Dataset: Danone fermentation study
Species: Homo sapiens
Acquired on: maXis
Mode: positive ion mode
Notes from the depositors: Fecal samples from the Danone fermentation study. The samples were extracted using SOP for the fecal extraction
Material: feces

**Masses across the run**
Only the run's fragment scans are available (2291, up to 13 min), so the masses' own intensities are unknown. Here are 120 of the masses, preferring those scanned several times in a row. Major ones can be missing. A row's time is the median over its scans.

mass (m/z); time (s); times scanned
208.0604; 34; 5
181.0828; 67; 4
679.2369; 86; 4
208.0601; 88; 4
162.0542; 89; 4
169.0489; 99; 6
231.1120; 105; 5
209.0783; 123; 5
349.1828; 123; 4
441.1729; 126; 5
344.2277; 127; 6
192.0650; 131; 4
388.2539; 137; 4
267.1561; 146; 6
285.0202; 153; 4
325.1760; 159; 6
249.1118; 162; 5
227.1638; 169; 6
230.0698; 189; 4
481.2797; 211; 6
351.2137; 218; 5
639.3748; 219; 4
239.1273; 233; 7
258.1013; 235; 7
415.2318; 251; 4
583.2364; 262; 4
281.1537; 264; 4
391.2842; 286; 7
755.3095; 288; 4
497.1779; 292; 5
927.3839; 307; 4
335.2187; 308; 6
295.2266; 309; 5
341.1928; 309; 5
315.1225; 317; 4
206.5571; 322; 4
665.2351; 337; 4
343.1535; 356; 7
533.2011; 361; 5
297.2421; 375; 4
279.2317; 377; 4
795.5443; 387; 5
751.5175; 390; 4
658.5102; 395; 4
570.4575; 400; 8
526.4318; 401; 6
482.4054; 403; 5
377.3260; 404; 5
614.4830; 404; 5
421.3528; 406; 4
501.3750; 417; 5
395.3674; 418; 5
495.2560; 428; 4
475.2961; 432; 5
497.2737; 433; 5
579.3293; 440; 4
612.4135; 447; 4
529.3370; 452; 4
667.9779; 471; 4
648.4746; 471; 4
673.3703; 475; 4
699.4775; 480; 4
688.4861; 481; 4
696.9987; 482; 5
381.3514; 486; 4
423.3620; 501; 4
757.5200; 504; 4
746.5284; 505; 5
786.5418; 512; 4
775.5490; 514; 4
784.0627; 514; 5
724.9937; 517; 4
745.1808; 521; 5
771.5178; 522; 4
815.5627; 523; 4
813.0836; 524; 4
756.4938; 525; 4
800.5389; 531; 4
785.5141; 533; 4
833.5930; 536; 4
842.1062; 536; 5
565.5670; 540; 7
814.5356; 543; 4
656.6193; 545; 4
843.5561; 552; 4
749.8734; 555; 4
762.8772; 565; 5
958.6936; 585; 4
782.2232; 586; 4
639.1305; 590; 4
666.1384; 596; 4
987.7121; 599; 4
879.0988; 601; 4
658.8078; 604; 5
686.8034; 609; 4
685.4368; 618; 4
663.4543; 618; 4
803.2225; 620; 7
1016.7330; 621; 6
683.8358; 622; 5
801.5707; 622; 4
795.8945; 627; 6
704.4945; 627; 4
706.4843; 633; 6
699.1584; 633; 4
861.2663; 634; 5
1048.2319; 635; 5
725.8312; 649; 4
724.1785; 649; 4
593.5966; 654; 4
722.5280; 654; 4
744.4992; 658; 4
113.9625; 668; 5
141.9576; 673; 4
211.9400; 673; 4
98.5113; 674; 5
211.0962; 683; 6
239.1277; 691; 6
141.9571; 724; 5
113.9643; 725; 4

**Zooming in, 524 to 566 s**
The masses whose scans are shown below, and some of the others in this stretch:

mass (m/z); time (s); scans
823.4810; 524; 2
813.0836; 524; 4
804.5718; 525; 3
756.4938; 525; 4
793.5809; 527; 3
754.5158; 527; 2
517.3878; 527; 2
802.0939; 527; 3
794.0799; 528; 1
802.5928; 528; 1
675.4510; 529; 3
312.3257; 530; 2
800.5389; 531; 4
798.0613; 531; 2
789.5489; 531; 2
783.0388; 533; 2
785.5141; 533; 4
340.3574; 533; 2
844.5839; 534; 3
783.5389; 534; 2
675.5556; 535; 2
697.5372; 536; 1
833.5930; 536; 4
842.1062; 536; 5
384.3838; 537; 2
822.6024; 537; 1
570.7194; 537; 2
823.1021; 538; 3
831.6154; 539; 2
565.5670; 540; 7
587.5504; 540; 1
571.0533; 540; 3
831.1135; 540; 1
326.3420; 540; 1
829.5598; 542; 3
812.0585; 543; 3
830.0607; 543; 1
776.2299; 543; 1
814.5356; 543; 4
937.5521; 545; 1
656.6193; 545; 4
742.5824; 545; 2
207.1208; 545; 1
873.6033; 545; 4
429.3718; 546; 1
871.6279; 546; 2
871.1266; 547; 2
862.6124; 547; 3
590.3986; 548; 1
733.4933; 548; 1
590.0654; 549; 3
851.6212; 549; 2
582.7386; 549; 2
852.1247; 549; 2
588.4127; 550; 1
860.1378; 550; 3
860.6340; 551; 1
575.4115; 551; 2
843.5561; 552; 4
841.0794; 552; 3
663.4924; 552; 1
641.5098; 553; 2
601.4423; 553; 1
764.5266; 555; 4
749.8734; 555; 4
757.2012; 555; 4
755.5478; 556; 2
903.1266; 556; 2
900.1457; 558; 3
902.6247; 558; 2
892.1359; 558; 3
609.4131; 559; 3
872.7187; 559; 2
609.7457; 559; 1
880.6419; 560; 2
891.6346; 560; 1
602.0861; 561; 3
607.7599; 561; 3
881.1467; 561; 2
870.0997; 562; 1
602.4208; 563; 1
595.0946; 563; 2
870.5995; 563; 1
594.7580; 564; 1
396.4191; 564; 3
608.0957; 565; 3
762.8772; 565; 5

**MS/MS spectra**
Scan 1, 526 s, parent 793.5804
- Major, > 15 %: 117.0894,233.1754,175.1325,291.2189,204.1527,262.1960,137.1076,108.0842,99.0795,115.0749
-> Fragments with one fitting formula: 137.1076 C8H13N2+. No formula scored well. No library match.

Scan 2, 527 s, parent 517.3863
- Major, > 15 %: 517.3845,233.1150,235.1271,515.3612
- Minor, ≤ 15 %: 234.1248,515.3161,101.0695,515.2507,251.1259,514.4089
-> C30H54NaO5+; most likely C30H54O5 as [M+Na]+. No structure assigned. This scan alone may not settle the call. (p = 0.82).
Annotated peaks: 233.1150: C12H18NaO3+ | 234.1248: C14H18O3+• | 251.1259: C12H20NaO4+ | 517.3845: C30H54NaO5+ precursor

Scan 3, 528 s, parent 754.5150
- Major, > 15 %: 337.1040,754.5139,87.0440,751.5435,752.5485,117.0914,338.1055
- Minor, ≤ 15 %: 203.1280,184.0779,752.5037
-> Fragments with one fitting formula: 117.0914 C6H13O2+, 87.0440 C4H7O2+. No formula scored well. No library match.

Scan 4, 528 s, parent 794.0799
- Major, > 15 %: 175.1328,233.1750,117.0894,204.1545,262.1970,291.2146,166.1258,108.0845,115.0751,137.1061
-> No formula scored well. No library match.

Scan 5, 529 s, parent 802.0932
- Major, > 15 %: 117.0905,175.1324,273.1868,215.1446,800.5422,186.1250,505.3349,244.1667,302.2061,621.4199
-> No formula scored well. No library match.

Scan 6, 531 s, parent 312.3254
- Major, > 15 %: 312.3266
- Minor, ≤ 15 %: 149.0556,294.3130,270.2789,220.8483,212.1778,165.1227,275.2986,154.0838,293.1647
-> Ion formula probably C20H42NO+. This scan alone may not settle the call.

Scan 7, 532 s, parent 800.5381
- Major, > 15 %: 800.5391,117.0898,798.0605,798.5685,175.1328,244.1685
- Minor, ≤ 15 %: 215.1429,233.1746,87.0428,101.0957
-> Ion formula probably C43H79NO10P+. This scan alone may not settle the call.

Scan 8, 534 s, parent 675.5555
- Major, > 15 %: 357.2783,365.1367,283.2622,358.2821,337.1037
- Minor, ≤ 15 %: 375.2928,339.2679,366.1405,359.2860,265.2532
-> Ion formula probably C42H75O6+. (p = 0.68).
Candidates for C42H74O6 [M+H]+, with the chance of each: CCCCCCC(O)CCCCCCCCCCC(=O)OC1CCC2(C)C(CCC3C2CC(O)C2(C)C(C(C)CCC(=O)O)CCC32)C1 (in silico): 7% | CCCCCCC(O)CCCCCCCCCCC(=O)OC1CCC2(C)C(C1)CC(O)C1C2CCC2(C)C(C(C)CCC(=O)O)CCC12 (in silico): 4% | none of these: 89%
Annotated peaks: 265.2532: C18H33O+ | 283.2622: C18H35O2+ | 339.2679: C24H35O+ | 357.2783: C24H37O2+

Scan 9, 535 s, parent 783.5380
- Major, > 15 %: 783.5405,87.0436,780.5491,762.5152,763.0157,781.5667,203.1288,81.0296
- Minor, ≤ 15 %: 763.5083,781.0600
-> Fragments with one fitting formula: 87.0436 C4H7O2+. No formula scored well. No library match.

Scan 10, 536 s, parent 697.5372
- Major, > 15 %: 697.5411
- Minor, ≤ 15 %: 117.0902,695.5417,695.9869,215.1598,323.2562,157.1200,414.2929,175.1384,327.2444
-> No formula scored well. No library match.

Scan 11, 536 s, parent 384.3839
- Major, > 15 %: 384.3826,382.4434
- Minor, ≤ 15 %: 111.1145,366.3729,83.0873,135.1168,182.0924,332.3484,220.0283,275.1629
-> Ion formula C24H50NO2+; adduct and structure open.

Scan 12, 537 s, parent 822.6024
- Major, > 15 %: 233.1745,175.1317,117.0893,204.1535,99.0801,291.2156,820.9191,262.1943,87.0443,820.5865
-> Fragments with one fitting formula: 87.0443 C4H7O2+. No formula scored well. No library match.

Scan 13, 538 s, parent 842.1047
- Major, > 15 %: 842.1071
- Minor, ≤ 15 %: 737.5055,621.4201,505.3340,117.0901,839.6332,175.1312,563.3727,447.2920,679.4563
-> No formula scored well. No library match.

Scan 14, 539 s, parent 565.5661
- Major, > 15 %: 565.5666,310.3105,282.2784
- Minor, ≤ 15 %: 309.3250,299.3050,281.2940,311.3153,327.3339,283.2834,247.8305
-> [M+H]+ of C36H72N2O2; probably N-[2-(hexadecanoylamino)ethyl]octadecanamide, CCCCCCCCCCCCCCCCCC(=O)NCCNC(=O)CCCCCCCCCCCCCCC or a near isomer. (p = 0.71). Class: Fatty Acyls. This scan alone may not settle the call.
Annotated peaks: 281.2940: C18H37N2+ | 282.2784: C18H36NO+ | 299.3050: C18H39N2O+ | 309.3250: C20H41N2+ | 310.3105: C20H40NO+ | 565.5666: C36H73N2O2+ precursor

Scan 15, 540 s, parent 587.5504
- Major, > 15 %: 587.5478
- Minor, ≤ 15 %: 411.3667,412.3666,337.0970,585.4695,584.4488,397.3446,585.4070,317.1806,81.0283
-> Elutes with scan 14, and the two masses fit one molecule, C36H72N2O2, as [M+H]+ there and [M+Na]+ here. That would make the ion C36H72N2NaO2+.

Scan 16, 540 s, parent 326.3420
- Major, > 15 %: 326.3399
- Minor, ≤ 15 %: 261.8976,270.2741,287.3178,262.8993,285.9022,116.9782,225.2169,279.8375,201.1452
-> Ion formula probably C21H44NO+. This scan alone may not settle the call.

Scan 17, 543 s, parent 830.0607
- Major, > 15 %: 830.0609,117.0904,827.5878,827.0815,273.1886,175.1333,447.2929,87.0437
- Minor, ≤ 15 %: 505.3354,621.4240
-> Fragments with one fitting formula: 87.0437 C4H7O2+. No formula scored well. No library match.

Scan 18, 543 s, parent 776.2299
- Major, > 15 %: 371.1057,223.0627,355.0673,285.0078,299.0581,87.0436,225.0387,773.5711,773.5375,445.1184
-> Reads as siloxane background ion. This scan alone may not settle the call. (p = 0.93)

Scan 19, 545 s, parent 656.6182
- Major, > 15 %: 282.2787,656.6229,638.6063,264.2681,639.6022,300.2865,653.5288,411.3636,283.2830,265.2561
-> Precursor loses H2O to 638.6063. Candidate ion formulas, none certain: C40H82NO5+ 0.67. The first would be C40H81NO5 as [M+H]+. If C40H82NO5+: fragments: 638.6063 C40H80NO4+, 282.2787 C18H36NO+, 264.2681 C18H34N+. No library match.

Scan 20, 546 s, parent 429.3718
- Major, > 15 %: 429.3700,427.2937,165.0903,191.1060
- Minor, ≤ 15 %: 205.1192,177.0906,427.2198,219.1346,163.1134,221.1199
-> Ion formula C29H49O2+; adduct and structure open.

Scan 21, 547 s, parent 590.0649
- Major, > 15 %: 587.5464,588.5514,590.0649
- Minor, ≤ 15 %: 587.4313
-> Reads as inorganic or metal-containing ion. This scan alone may not settle the call. (p = 0.78)

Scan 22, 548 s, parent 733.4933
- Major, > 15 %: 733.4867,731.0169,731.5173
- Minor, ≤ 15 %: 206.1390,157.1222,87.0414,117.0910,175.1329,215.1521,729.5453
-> Fragments with one fitting formula: 157.1222 C9H17O2+, 117.0910 C6H13O2+. No formula scored well. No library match.

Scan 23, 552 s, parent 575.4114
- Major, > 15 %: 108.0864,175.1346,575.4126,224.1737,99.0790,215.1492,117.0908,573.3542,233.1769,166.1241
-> No formula scored well. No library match.

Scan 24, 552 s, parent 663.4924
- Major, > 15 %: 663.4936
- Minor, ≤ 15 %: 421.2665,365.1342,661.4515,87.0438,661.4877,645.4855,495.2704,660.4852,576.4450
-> Ion formula probably C36H68N2NaO7+. This scan alone may not settle the call.

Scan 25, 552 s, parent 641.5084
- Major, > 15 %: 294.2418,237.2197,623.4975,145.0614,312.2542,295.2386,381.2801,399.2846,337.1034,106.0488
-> C36H69N2O7+; most likely C36H68N2O7 as [M+H]+. No structure assigned. (p = 0.92). Class: Carboxylic acids and derivatives.
Candidates for C36H68N2O7 [M+H]+, with the chance of each: Topostin D (D640), CCCCCCCCCCCCCC(CC(=O)NCC(=O)NC(CO)C(=O)O)OC(=O)CCCCCCCCCCCC(C)C: 14% | CC(C)CCCCCCCCCCCC(=O)OC(CCCCCCCCCCC(C)C)CC(=O)NCC(=O)NC(CO)C(=O)O: 14% | NAGlySer 15:0/16:0, CCCCCCCCCCCCCCC(=O)OC(CCCCCCCC)CCCCCCC(=O)NCC(=O)NC(CO)C(=O)O: 4% | none of these: 68%
Annotated peaks: 106.0488: C3H8NO3+ | 145.0614: C5H9N2O3+ | 237.2197: C16H29O+ | 294.2418: C18H32NO2+ | 295.2386: C17H31N2O2+ | 312.2542: C18H34NO3+ | 399.2846: C21H39N2O5+ | 623.4975: C36H67N2O6+ (loss of H2O)

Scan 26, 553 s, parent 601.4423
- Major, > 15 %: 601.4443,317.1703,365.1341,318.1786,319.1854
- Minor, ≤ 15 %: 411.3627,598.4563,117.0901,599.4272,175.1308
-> Ion formula probably C37H61O6+. This scan alone may not settle the call. Some main peaks are unassigned, so the spectrum may be mixed.

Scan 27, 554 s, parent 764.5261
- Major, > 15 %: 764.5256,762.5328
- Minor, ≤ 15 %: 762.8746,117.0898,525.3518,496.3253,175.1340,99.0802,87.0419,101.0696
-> Ion formula probably C43H75NO8P+. This scan alone may not settle the call.

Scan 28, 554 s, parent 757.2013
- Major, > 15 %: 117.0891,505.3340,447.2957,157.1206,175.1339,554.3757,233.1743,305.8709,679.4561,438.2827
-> No formula scored well. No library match.

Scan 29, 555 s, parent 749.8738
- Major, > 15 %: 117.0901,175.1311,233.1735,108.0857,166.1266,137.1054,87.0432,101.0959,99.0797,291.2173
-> Fragments with one fitting formula: 87.0432 C4H7O2+. No formula scored well. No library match.

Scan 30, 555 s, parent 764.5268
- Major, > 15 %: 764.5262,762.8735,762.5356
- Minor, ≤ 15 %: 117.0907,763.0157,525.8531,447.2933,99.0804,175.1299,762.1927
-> Ion formula probably C43H75NO8P+. This scan alone may not settle the call.

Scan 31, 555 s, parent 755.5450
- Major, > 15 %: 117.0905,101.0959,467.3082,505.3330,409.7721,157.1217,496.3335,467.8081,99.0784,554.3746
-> No formula scored well. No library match.

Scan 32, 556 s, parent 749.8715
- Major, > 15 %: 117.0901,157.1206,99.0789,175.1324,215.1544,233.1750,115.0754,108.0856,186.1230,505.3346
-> Fragments with one fitting formula: 115.0754 C6H11O2+. No formula scored well. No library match.

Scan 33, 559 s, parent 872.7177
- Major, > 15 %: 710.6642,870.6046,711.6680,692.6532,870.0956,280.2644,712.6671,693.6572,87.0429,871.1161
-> Ion formula C50H98NO10+; adduct and structure open. This scan alone may not settle the call.

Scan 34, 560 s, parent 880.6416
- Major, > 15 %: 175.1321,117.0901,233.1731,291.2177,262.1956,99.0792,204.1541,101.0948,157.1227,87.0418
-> Fragments with one fitting formula: 157.1227 C9H17O2+. No formula scored well. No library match.

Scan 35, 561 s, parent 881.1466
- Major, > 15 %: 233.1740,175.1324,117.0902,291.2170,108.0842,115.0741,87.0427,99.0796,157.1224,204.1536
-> Fragments with one fitting formula: 157.1224 C9H17O2+. No formula scored well. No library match.

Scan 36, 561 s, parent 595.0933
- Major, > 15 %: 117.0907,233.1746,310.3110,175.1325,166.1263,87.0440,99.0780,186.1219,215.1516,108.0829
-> Fragments with one fitting formula: 87.0440 C4H7O2+. No formula scored well. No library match.

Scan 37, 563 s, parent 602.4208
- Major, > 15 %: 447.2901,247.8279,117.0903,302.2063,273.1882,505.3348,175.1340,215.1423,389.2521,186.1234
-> No formula scored well. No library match.

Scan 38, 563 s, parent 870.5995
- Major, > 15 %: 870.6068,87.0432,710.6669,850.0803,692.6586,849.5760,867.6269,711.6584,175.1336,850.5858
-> Fragments with one fitting formula: 87.0432 C4H7O2+. No formula scored well. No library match.

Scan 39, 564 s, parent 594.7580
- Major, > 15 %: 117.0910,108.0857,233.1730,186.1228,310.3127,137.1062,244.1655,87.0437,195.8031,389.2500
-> Fragments with one fitting formula: 117.0910 C6H13O2+, 87.0437 C4H7O2+. No formula scored well. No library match.

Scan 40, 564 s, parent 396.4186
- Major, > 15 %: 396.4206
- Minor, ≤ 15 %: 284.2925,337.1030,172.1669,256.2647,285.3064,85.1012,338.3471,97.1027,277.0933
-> Ion formula probably C26H54NO+. This scan alone may not settle the call.

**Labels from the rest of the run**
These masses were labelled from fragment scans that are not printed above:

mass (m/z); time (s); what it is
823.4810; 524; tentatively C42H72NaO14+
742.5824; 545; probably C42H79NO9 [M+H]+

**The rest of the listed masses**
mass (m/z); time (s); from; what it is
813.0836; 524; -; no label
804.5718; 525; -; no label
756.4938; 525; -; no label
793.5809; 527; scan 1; no label
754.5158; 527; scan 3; no label
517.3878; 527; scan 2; probably C30H54O5 [M+Na]+
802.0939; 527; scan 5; no label
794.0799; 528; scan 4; no label
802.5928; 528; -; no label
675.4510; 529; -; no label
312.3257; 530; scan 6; tentatively C20H42NO+
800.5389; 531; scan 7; tentatively C43H79NO10P+
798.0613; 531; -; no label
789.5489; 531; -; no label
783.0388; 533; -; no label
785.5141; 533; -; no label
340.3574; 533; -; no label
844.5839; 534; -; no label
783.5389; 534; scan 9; no label
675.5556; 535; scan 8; tentatively C42H75O6+
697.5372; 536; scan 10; no label
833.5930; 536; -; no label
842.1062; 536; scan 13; no label
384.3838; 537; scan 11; probably C24H50NO2+
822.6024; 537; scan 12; no label
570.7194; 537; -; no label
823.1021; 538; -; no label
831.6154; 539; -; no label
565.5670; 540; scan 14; likely N-[2-(hexadecanoylamino)ethyl]octadecanamide or an isomer, C36H72N2O2 [M+H]+, usually a lab contaminant
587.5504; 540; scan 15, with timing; probably [M+Na]+ of the molecule that gives 565.5670 (likely N-[2-(hexadecanoylamino)ethyl]octadecanamide or an isomer), usually a lab contaminant
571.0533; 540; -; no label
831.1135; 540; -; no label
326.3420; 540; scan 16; tentatively C21H44NO+
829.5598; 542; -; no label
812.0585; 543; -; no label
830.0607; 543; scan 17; no label
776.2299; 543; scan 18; probably a siloxane background ion
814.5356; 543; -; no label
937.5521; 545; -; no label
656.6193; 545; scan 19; no label
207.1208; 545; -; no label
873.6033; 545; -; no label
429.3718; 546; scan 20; probably C29H49O2+
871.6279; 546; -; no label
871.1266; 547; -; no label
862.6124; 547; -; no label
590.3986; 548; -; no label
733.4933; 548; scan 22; no label
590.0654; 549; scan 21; probably an inorganic or metal-containing ion
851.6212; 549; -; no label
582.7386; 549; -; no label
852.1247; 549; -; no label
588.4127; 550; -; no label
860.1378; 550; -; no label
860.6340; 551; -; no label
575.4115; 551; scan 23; no label
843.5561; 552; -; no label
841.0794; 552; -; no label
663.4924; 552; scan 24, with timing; probably [M+Na]+ of the molecule that gives 641.5098 (C36H68N2O7)
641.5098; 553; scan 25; probably C36H68N2O7 [M+H]+
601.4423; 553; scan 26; tentatively C37H61O6+ (the spectrum may be mixed)
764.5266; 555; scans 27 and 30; tentatively C43H75NO8P+
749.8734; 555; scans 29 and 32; no label
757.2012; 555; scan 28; no label
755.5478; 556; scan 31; no label
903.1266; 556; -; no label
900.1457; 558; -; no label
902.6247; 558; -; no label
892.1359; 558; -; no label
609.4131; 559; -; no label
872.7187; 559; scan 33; probably C50H98NO10+
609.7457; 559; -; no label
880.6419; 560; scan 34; no label
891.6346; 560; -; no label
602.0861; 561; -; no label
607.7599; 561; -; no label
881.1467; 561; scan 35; no label
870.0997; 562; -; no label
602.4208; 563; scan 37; no label
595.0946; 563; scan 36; no label
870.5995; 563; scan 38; no label
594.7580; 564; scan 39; no label
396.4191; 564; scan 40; tentatively C26H54NO+
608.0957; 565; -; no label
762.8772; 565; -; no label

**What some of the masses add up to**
- At 540 s, 2 masses probably come from one molecule, likely N-[2-(hexadecanoylamino)ethyl]octadecanamide or an isomer (C36H72N2O2), usually a lab contaminant: 565.5670 [M+H]+ and 587.5504 [M+Na]+.
- At 553 s, 2 masses probably come from one molecule, C36H68N2O7: 641.5098 [M+H]+ and 663.4924 [M+Na]+.